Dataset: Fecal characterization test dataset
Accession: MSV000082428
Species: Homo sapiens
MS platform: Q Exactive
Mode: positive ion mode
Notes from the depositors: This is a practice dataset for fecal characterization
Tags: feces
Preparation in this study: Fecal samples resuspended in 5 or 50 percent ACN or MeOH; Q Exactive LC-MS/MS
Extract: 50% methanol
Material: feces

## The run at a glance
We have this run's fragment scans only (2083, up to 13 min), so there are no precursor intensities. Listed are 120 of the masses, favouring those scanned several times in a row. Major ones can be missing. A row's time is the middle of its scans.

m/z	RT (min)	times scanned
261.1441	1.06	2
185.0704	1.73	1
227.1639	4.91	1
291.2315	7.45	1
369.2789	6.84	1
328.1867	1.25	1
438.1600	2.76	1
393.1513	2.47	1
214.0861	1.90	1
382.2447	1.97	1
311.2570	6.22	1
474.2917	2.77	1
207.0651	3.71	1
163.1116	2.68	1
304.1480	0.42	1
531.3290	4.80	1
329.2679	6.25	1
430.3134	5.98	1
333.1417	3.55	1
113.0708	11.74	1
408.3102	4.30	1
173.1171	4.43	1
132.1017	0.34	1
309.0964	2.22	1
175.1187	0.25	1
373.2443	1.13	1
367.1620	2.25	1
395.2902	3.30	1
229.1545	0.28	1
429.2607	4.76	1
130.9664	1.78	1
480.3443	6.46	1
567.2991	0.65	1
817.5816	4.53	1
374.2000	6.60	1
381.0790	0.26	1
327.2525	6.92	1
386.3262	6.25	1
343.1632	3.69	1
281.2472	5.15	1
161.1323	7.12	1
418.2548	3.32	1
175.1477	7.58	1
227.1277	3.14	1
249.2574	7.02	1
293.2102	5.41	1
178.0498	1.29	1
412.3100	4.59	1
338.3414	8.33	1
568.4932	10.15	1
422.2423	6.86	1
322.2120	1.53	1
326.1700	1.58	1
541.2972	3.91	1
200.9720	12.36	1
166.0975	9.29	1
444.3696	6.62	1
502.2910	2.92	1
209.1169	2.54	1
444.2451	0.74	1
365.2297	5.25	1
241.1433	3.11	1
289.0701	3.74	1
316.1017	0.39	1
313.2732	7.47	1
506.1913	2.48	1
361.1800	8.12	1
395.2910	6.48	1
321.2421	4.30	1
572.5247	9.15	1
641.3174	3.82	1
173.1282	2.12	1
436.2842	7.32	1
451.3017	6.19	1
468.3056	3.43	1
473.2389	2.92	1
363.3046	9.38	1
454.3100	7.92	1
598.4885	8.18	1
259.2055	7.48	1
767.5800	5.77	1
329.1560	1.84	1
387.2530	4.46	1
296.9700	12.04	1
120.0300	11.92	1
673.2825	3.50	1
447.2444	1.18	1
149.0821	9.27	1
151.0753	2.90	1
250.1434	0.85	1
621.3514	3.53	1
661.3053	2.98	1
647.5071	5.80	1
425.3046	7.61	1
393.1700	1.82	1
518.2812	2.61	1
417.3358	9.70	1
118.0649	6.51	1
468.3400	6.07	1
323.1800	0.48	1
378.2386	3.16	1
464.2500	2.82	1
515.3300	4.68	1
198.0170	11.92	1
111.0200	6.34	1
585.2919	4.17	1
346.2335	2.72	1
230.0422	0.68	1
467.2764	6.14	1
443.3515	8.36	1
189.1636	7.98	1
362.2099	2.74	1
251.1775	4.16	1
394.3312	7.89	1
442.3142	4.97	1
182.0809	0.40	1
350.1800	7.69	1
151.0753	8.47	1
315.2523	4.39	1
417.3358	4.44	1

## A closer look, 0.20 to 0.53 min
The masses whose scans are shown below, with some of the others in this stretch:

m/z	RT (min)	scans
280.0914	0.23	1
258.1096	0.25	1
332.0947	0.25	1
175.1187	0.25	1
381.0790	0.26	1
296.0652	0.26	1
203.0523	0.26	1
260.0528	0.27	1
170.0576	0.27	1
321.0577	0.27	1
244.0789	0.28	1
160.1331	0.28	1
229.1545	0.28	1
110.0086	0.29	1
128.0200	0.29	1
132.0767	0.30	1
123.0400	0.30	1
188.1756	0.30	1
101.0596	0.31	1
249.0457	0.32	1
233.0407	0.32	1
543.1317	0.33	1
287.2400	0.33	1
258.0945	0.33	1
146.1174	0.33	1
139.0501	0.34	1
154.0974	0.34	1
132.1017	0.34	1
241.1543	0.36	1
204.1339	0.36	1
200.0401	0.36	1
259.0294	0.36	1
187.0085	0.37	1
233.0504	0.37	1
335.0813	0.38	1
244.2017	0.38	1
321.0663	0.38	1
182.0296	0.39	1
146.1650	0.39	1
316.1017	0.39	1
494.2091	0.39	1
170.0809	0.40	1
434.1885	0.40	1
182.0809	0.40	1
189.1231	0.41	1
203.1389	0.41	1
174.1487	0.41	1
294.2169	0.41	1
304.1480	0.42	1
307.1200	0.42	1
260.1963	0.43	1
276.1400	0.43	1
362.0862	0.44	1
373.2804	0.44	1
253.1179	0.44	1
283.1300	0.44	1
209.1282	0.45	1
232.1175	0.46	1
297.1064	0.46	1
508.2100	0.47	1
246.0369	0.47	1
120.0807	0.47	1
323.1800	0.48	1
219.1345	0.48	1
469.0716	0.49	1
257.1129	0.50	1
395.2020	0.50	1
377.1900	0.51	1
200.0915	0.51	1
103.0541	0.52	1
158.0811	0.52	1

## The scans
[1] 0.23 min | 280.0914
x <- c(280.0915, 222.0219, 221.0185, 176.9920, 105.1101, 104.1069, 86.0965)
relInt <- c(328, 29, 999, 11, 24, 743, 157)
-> Glycero-3-phosphocholine, C[N+](C)(C)CCOP(=O)([O-])OCC(O)CO; C8H20NO6P, [M+Na]+. No standard was run.
Candidates for C8H20NO6P [M+Na]+, with the chance of each:
Glycero-3-phosphocholine, C[N+](C)(C)CCOP(=O)([O-])OCC(O)CO, p=98%
not listed, p=2%
Peak assignments:
86.0965 C5H12N+
104.1069 C5H14NO+ choline
221.0185 C5H11NaO6P+ (*CCOP(=O)([O-])OCC(O)CO)
280.0915 precursor

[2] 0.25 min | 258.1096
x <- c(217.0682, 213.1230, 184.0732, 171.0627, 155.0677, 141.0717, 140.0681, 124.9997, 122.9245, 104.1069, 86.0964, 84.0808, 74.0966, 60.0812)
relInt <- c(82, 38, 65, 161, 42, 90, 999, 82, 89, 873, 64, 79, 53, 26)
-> Comes out with scan 1, and together they fit one molecule, C8H20NO6P, as [M+Na]+ there and [M+H]+ here. That would make the ion C8H21NO6P+.

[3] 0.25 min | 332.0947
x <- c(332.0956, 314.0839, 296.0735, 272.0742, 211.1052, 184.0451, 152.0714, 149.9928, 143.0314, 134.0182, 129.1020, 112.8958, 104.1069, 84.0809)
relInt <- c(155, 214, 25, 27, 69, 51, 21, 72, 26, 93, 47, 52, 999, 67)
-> Tentatively N-acetylneuraminate, CC(=O)NC1C(O)CC(O)(C(=O)O)OC1C(O)C(O)CO or a related isomer (C11H19NO9, [M+Na]+). Likely class: Organooxygen compounds.
Candidates for C11H19NO9 [M+Na]+, with the chance of each:
N-acetylneuraminate, CC(=O)NC1C(O)CC(O)(C(=O)O)OC1C(O)C(O)CO, p=29%
Aceneuramic acid, CC(=O)NC(C(O)CC(=O)C(=O)O)C(O)C(O)C(O)CO, p=19%
CC(=O)NC1CC(O)(C(=O)O)OC(C(O)C(O)CO)C1O, p=5%
CC(=O)NC1C(O)CC(O)(C(=O)O)OC(C(O)CO)C1O, p=5%
CC(=O)NC(O)(CC(=O)C(=O)O)CC(O)C(O)C(O)CO, p=4%
not listed, p=38%
Peak assignments:
84.0809 C5H10N+
104.1069 C5H14NO+
184.0451 C4H10NO7+
314.0839 C11H17NNaO8+
332.0956 precursor

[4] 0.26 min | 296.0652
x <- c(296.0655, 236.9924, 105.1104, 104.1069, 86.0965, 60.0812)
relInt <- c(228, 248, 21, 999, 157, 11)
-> Elutes with scan 1, and together they fit one molecule, C8H20NO6P, as [M+Na]+ there and [M+K]+ here. Likely Glycero-3-phosphocholine, C[N+](C)(C)CCOP(=O)([O-])OCC(O)CO (C8H20NO6P, [M+K]+).
Candidates for C8H20NO6P [M+K]+, with the chance of each:
Glycero-3-phosphocholine, C[N+](C)(C)CCOP(=O)([O-])OCC(O)CO, p=87%
not listed, p=13%
Peak assignments:
86.0965 C5H12N+
104.1069 C5H14NO+ choline
236.9924 C5H11KO6P+ (*CCOP(=O)([O-])OCC(O)CO)
296.0655 precursor

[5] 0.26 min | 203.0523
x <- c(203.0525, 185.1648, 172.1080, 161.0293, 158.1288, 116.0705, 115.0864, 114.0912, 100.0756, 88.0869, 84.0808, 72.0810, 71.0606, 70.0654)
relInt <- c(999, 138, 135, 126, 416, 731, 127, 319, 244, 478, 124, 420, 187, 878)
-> By mass alone: 71.0606 C3H7N2+.

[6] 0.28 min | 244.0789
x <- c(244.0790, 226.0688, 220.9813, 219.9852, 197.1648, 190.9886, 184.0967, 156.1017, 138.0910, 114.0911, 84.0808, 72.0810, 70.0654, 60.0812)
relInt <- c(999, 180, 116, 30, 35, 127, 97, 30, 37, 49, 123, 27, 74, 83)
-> Likely formula C8H15NO6 ([M+Na]+, ion C8H15NNaO6+). Likely class: Organooxygen compounds.
Peak assignments:
60.0812 C3H10N+
70.0654 C4H8N+
72.0810 C4H10N+
84.0808 C5H10N+
114.0911 C6H12NO+
226.0688 C8H13NNaO5+
244.0790 precursor

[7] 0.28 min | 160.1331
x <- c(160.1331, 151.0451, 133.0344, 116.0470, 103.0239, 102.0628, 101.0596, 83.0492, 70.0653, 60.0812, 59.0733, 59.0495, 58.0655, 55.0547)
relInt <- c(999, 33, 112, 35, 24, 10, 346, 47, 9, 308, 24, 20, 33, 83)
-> Ion formula C8H18NO2+; adduct and structure open.
Peak assignments:
55.0547 C4H7+
58.0655 C3H8N+
59.0495 C3H7O+
60.0812 C3H10N+
83.0492 C5H7O+
101.0596 C5H9O2+
160.1331 precursor

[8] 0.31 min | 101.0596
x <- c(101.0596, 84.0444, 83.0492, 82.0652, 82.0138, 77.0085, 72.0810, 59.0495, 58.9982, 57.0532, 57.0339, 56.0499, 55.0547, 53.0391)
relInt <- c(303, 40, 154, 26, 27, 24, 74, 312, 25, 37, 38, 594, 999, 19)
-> Likely formula C5H8O2 ([M+H]+, ion C5H9O2+).
Candidates for C5H8O2 [M+H]+, with the chance of each:
5-valerolactone, O=C1CCCCO1, p=25%
4-pentenoic acid, C=CCCC(=O)O, p=5%
Gamma-Valerolactone, CC1CCC(=O)O1, p=5%
Glutaraldehyde, O=CCCCC=O, p=3%
not listed, p=62%
Peak assignments:
55.0547 C4H7+
59.0495 C3H7O+
83.0492 C5H7O+
101.0596 precursor

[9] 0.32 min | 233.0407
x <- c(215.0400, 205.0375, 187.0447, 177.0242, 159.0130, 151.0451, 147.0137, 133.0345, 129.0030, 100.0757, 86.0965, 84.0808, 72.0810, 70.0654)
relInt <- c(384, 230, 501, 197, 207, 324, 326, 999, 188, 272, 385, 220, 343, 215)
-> Unassigned.

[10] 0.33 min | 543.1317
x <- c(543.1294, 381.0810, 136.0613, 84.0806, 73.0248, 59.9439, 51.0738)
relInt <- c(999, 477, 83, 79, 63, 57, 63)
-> Precursor loses C6H10O5 to 381.0810. By mass alone: 84.0806 C5H10N+.

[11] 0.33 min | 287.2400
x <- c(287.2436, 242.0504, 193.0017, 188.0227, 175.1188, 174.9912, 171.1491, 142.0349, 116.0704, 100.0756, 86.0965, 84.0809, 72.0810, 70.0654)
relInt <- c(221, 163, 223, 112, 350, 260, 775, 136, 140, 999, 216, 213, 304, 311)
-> By mass alone: 86.0965 C5H12N+, 84.0809 C5H10N+, 72.0810 C4H10N+, 70.0654 C4H8N+.

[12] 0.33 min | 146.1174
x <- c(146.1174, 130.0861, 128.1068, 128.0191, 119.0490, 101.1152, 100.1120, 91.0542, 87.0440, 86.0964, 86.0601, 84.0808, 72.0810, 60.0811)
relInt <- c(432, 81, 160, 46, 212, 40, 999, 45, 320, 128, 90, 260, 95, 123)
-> Ion formula C7H16NO2+; adduct and structure open.
Peak assignments:
60.0811 C3H10N+
72.0810 C4H10N+
84.0808 C5H10N+
86.0601 C4H8NO+
86.0964 C5H12N+
87.0440 C4H7O2+
100.1120 C6H14N+
128.1068 C7H14NO+
130.0861 C6H12NO2+
146.1174 precursor

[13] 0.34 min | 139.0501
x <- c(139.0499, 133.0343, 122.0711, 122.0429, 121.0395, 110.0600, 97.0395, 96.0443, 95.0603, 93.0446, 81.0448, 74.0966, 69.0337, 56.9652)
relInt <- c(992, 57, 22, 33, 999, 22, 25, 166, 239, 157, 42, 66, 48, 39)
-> Tentative: Urocanic acid (C6H6N2O2, [M+H]+), O=C(O)C=Cc1c[nH]cn1, or a close isomer.
Peak assignments:
81.0448 C4H5N2+
93.0446 C5H5N2+
95.0603 C5H7N2+
97.0395 C4H5N2O+
121.0395 C6H5N2O+
139.0499 precursor

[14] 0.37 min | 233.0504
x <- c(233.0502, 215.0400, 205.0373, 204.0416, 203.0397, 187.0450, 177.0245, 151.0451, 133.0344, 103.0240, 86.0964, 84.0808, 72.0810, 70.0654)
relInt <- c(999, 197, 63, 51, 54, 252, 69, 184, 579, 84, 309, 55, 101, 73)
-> Precursor loses H2O to 215.0400, CH2O2 to 187.0450.

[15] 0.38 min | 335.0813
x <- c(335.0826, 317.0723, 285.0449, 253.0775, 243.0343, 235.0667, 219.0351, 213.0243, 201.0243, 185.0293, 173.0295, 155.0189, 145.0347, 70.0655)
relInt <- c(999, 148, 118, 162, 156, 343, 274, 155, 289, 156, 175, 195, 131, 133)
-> Precursor loses H2O to 317.0723, C6H10O5 to 173.0295, C6H12O6 to 155.0189. By mass alone: 70.0655 C4H8N+.

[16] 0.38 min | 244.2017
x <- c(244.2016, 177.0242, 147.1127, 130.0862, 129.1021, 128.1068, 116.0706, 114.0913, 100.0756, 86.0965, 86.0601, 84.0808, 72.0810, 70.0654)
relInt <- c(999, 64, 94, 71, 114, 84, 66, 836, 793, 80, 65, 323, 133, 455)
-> Ion formula C12H26N3O2+; adduct and structure open.
Peak assignments:
70.0654 C4H8N+
72.0810 C4H10N+
84.0808 C5H10N+
86.0601 C4H8NO+
86.0965 C5H12N+
100.0756 C5H10NO+
114.0913 C6H12NO+
116.0706 C5H10NO2+
128.1068 C7H14NO+
129.1021 C6H13N2O+
130.0862 C6H12NO2+
147.1127 C6H15N2O2+
244.2016 precursor

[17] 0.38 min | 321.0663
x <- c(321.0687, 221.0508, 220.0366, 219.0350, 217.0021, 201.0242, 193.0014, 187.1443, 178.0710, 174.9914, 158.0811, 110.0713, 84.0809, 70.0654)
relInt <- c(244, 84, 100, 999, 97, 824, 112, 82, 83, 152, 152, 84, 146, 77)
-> By mass alone: 110.0713 C5H8N3+, 84.0809 C5H10N+, 70.0654 C4H8N+.

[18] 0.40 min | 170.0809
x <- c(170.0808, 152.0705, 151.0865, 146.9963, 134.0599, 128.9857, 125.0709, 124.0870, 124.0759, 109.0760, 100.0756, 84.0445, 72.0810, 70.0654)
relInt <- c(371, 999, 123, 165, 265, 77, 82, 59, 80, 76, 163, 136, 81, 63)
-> Likely formula C8H11NO3 ([M+H]+, ion C8H12NO3+).
Candidates for C8H11NO3 [M+H]+, with the chance of each:
pyridoxine, Cc1ncc(CO)c(CO)c1O, p=11%
1-[3,4-bis(hydroxymethyl)-1H-pyrrol-2-yl]ethanone, CC(=O)c1[nH]cc(CO)c1CO, p=3%
not listed, p=86%
Peak assignments:
70.0654 C4H8N+
72.0810 C4H10N+
84.0445 C4H6NO+
100.0756 C5H10NO+
124.0759 C7H10NO+
134.0599 C8H8NO+
152.0705 C8H10NO2+
170.0808 precursor

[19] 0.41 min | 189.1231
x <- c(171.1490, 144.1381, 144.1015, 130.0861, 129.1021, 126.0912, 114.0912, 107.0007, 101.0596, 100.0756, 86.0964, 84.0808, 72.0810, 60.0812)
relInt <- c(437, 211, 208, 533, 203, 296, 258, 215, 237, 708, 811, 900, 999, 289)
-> Likely formula C8H16N2O3 ([M+H]+, ion C8H17N2O3+).
Candidates for C8H16N2O3 [M+H]+, with the chance of each:
N-alpha-acetyllysine, CC(=O)NC(CCCCN)C(=O)O, p=6%
2-(5-aminopentanoylamino)propanoic acid, CC(NC(=O)CCCCN)C(=O)O, p=6%
Ala-Val, CC(N)C(=O)NC(C(=O)O)C(C)C, p=5%
2-(3-aminopropanoylamino)-3-methylbutanoic acid, CC(C)C(NC(=O)CCN)C(=O)O, p=3%
not listed, p=80%
Peak assignments:
60.0812 C3H10N+
72.0810 C4H10N+
84.0808 C5H10N+
86.0964 C5H12N+
100.0756 C5H10NO+
101.0596 C5H9O2+
114.0912 C6H12NO+
126.0912 C7H12NO+
129.1021 C6H13N2O+
130.0861 C6H12NO2+
144.1015 C7H14NO2+

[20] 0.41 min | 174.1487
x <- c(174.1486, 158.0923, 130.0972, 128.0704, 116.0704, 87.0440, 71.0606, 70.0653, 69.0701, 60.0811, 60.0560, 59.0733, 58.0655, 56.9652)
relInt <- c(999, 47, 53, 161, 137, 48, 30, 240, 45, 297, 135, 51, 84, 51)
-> Ion formula C9H20NO2+; adduct and structure open.
Peak assignments:
58.0655 C3H8N+
60.0811 C3H10N+
69.0701 C5H9+
70.0653 C4H8N+
87.0440 C4H7O2+
116.0704 C5H10NO2+
174.1486 precursor

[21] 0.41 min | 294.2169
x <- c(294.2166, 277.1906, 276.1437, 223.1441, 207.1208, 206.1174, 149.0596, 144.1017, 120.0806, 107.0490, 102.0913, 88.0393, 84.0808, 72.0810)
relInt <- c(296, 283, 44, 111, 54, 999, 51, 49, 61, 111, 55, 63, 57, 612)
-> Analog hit: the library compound | NCCCCNCCCNC(=O)C=Cc1ccccc1 | [M+H]+ | delta +18.0106 | +H2O. Ion formula C16H28N3O2+. The formula is firmer than the structure.
Peak assignments:
72.0810 C4H10N+
149.0596 C9H9O2+
206.1174 C12H16NO2+
223.1441 C12H19N2O2+
277.1906 C16H25N2O2+
294.2166 precursor

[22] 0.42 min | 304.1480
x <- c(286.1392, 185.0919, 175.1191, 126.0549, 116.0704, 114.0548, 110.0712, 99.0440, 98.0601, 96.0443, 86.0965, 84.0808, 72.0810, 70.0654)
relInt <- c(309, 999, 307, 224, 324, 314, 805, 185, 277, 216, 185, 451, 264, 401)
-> Likely formula C12H21N3O6 ([M+H]+, ion C12H22N3O6+).
Peak assignments:
70.0654 C4H8N+
72.0810 C4H10N+
84.0808 C5H10N+
86.0965 C5H12N+
96.0443 C5H6NO+
98.0601 C5H8NO+
99.0440 C5H7O2+
110.0712 C5H8N3+
114.0548 C5H8NO2+
116.0704 C5H10NO2+
126.0549 C6H8NO2+
185.0919 C8H13N2O3+
286.1392 C12H20N3O5+

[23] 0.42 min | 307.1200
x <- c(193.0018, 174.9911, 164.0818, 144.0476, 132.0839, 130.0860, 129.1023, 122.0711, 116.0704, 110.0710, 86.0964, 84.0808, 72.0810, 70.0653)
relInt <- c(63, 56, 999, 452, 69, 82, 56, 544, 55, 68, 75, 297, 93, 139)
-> Ion formula probably C14H19N4O2S+.
Peak assignments:
70.0653 C4H8N+
72.0810 C4H10N+
84.0808 C5H10N+
86.0964 C5H12N+
110.0710 C5H8N3+
116.0704 C5H10NO2+
122.0711 C6H8N3+
129.1023 C6H13N2O+
130.0860 C6H12NO2+
132.0839 C6H14NS+
144.0476 C6H10NOS+
164.0818 C8H10N3O+

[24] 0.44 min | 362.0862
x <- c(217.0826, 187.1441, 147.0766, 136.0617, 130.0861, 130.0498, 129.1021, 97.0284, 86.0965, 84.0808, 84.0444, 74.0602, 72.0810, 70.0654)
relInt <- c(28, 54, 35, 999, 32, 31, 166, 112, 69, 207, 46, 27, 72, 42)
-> Likely formula C11H16N5O7P ([M+H]+, ion C11H17N5O7P+).
Candidates for C11H16N5O7P [M+H]+, with the chance of each:
COP(=O)(O)OCC1OC(n2cnc3c(N)ncnc32)C(O)C1O, p=21%
2'-O-methyladenosine 5'-monophosphate, COC1C(O)C(COP(=O)(O)O)OC1n1cnc2c(N)ncnc21, p=4%
not listed, p=75%
Peak assignments:
70.0654 C4H8N+
72.0810 C4H10N+
84.0444 C4H6NO+
84.0808 C5H10N+
86.0965 C5H12N+
97.0284 C5H5O2+
129.1021 C6H13N2O+
136.0617 C5H6N5+

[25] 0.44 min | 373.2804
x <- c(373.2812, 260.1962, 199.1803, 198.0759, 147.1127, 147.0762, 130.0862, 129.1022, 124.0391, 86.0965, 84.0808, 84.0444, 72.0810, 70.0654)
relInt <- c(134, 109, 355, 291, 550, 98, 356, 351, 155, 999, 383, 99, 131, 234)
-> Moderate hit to isoleucylisoleucyllysine, CCC(C)C(N)C(=O)NC(C(=O)NC(CCCCN)C(=O)O)C(C)CC; C18H36N4O4 as [M+H]+. The formula is firmer than the structure.
Peak assignments:
70.0654 C4H8N+
72.0810 C4H10N+
84.0444 C4H6NO+
84.0808 C5H10N+
86.0965 C5H12N+
129.1022 C6H13N2O+
130.0862 C6H12NO2+
147.1127 C6H15N2O2+
199.1803 C11H23N2O+
260.1962 C12H26N3O3+
373.2812 precursor

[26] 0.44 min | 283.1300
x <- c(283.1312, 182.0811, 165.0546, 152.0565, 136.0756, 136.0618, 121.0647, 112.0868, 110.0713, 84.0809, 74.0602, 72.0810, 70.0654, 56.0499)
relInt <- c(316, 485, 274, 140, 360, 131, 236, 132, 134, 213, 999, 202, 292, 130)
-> By mass alone: 136.0756 C8H10NO+, 136.0618 C5H6N5+, 121.0647 C8H9O+, 112.0868 C5H10N3+, 110.0713 C5H8N3+, 84.0809 C5H10N+, 74.0602 C3H8NO+, 72.0810 C4H10N+, 70.0654 C4H8N+, 56.0499 C3H6N+.

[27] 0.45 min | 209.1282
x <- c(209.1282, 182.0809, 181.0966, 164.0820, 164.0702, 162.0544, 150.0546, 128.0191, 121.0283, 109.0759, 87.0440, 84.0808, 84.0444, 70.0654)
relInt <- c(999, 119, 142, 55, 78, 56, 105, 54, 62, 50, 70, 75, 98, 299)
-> Ion formula C11H17N2O2+; adduct and structure open.
Peak assignments:
70.0654 C4H8N+
84.0444 C4H6NO+
84.0808 C5H10N+
87.0440 C4H7O2+
109.0759 C6H9N2+
121.0283 C7H5O2+
150.0546 C8H8NO2+
164.0702 C9H10NO2+
181.0966 C9H13N2O2+
209.1282 precursor

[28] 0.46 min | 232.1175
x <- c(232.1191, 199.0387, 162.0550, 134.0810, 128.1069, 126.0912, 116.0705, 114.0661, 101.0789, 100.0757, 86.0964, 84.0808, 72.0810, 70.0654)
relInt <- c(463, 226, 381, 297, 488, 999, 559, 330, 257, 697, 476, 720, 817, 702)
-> Likely formula C10H17NO5 ([M+H]+, ion C10H18NO5+).
Candidates for C10H17NO5 [M+H]+, with the chance of each:
aminoadipic-acid-C4:0, CCCC(=O)NC(CCCC(=O)O)C(=O)O, p=25%
not listed, p=75%
Peak assignments:
70.0654 C4H8N+
72.0810 C4H10N+
84.0808 C5H10N+
86.0964 C5H12N+
100.0757 C5H10NO+
116.0705 C5H10NO2+
126.0912 C7H12NO+
128.1069 C7H14NO+
134.0810 C5H12NO3+
162.0550 C9H8NO2+
232.1191 precursor

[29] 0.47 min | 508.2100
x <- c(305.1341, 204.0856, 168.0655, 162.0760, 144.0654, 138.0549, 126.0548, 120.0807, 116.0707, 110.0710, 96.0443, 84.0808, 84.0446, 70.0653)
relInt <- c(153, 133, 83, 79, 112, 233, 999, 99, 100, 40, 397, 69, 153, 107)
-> Likely formula C20H33N3O12 ([M+H]+, ion C20H34N3O12+).
Candidates, with the chance of each:
(NAG)(MUR)-A, CC(=O)NC1C(OC2C(CO)OC(O)C(N)C2OC(C)C(=O)NC(C)C(=O)O)OC(CO)C(O)C1O as [M+H-H2O]+, p=9%
CC(=O)NC1C(O)OC(CO)C(O)C1OC(C)C(=O)NC(C)C(=O)NC(CCCC(=O)O)C(=O)O as [M+H]+ (in silico), p=5%
CC(=O)NC1C(OC2C3COC(O3)C(N)C2OC(C)C(=O)NC(C)C(=O)O)OC(CO)C(O)C1O as [M+H]+ (in silico), p=4%
(G)(NAM)-A, CC(=O)NC1C(O)OC(CO)C(OC2OC(CO)C(O)C(O)C2N)C1OC(C)C(=O)NC(C)C(=O)O as [M+H-H2O]+, p=3%
not listed, p=79%
Peak assignments:
70.0653 C4H8N+
84.0446 C4H6NO+
84.0808 C5H10N+
96.0443 C5H6NO+
110.0710 C5H8N3+
116.0707 C5H10NO2+
120.0807 C8H10N+
126.0548 C6H8NO2+
138.0549 C7H8NO2+
144.0654 C6H10NO3+
162.0760 C6H12NO4+
168.0655 C8H10NO3+
204.0856 C8H14NO5+
305.1341 C12H21N2O7+

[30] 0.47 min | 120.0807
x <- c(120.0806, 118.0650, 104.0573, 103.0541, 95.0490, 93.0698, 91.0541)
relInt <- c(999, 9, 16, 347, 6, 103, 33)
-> Ion formula C8H10N+; adduct and structure open. May be an in-source fragment.
Peak assignments:
91.0541 C7H7+
93.0698 C7H9+
103.0541 C8H7+
120.0806 precursor

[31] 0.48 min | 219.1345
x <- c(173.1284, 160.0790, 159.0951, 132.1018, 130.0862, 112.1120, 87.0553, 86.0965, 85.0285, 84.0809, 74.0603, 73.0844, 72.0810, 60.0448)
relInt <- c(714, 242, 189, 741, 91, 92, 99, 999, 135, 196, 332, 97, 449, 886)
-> Likely formula C9H18N2O4 ([M+H]+, ion C9H19N2O4+).
Peak assignments:
60.0448 C2H6NO+
72.0810 C4H10N+
74.0603 C3H8NO+
84.0809 C5H10N+
85.0285 C4H5O2+
86.0965 C5H12N+
87.0553 C3H7N2O+
112.1120 C7H14N+
130.0862 C6H12NO2+
132.1018 C6H14NO2+
173.1284 C8H17N2O2+

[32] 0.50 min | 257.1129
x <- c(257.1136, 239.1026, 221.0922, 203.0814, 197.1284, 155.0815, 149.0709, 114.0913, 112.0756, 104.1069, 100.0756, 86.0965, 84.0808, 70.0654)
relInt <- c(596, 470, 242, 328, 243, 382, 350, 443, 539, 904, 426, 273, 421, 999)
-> Likely formula C11H16N2O5 ([M+H]+, ion C11H17N2O5+).
Peak assignments:
70.0654 C4H8N+
84.0808 C5H10N+
86.0965 C5H12N+
100.0756 C5H10NO+
104.1069 C5H14NO+
112.0756 C6H10NO+
114.0913 C6H12NO+
149.0709 C8H9N2O+
155.0815 C7H11N2O2+
203.0814 C11H11N2O2+
221.0922 C11H13N2O3+
239.1026 C11H15N2O4+
257.1136 precursor

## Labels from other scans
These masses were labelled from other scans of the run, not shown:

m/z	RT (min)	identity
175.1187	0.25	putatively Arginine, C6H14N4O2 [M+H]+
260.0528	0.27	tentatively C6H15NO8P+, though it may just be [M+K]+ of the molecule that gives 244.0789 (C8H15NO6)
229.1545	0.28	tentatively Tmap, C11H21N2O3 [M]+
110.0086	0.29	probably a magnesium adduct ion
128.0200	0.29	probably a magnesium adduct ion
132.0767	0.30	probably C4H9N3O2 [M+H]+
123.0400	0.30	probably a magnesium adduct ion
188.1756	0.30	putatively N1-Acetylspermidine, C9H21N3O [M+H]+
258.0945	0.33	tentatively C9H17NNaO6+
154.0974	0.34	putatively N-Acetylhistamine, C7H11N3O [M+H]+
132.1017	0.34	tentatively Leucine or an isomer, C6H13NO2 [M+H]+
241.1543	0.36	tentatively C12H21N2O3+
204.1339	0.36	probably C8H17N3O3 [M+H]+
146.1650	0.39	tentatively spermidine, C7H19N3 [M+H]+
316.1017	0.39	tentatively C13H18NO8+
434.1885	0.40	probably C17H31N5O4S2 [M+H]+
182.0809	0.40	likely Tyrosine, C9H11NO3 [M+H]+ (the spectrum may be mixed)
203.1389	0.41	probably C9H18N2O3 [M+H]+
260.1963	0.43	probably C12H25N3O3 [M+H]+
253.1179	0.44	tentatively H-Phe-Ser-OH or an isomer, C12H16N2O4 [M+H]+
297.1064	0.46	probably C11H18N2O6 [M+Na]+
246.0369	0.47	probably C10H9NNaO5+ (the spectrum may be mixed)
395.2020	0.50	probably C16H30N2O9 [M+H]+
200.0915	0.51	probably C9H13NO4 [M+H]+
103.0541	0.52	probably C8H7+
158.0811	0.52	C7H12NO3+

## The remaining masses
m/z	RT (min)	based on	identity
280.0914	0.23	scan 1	Glycero-3-phosphocholine, C8H20NO6P [M+Na]+
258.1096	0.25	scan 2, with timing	probably [M+H]+ of the molecule that gives 280.0914 (Glycero-3-phosphocholine)
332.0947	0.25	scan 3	tentatively N-acetylneuraminate or an isomer, C11H19NO9 [M+Na]+
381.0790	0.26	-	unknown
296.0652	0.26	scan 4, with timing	probably [M+K]+ of the molecule that gives 280.0914 (Glycero-3-phosphocholine)
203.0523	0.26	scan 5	unknown
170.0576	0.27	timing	probably [M+K]+ of the molecule that gives 132.1017 (tentatively Leucine or an isomer)
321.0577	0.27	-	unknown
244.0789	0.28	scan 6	probably C8H15NO6 [M+Na]+
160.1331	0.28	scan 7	C8H18NO2+
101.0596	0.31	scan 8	probably C5H8O2 [M+H]+
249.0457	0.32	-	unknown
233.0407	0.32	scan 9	unknown
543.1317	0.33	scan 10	unknown
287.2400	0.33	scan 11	unknown
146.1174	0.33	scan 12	C7H16NO2+
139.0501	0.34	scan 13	tentatively Urocanic acid or an isomer, C6H6N2O2 [M+H]+
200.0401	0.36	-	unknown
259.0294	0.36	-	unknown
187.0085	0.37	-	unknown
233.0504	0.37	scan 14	unknown
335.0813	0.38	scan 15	unknown
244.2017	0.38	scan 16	C12H26N3O2+
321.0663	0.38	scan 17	unknown
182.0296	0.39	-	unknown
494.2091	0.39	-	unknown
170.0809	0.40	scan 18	probably C8H11NO3 [M+H]+
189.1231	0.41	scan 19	probably C8H16N2O3 [M+H]+
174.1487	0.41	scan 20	C9H20NO2+
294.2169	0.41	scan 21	C16H28N3O2+
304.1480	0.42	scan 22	probably C12H21N3O6 [M+H]+
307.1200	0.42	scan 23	tentatively C14H19N4O2S+
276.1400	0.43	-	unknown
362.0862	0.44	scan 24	probably C11H16N5O7P [M+H]+
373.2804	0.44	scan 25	tentatively isoleucylisoleucyllysine or an isomer, C18H36N4O4 [M+H]+
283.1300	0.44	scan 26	unknown
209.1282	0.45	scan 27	C11H17N2O2+
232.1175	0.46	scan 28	probably C10H17NO5 [M+H]+
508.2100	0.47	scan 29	probably C20H33N3O12 [M+H]+
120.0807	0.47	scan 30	C8H10N+
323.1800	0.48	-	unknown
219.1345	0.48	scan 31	probably C9H18N2O4 [M+H]+
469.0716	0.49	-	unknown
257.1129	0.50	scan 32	probably C11H16N2O5 [M+H]+
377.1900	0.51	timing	probably [M+H-H2O]+ of the molecule that gives 395.2020 (C16H30N2O9)

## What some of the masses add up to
- At 0.23 min, 3 masses probably come from one molecule, Glycero-3-phosphocholine (C8H20NO6P): 280.0914 [M+Na]+, 258.1096 [M+H]+ and 296.0652 [M+K]+.
- At 0.34 min, 2 masses probably come from one molecule, tentatively Leucine or an isomer (C6H13NO2): 132.1017 [M+H]+ and 170.0576 [M+K]+.
- At 0.50 min, 2 masses probably come from one molecule, C16H30N2O9: 395.2020 [M+H]+ and 377.1900 [M+H-H2O]+.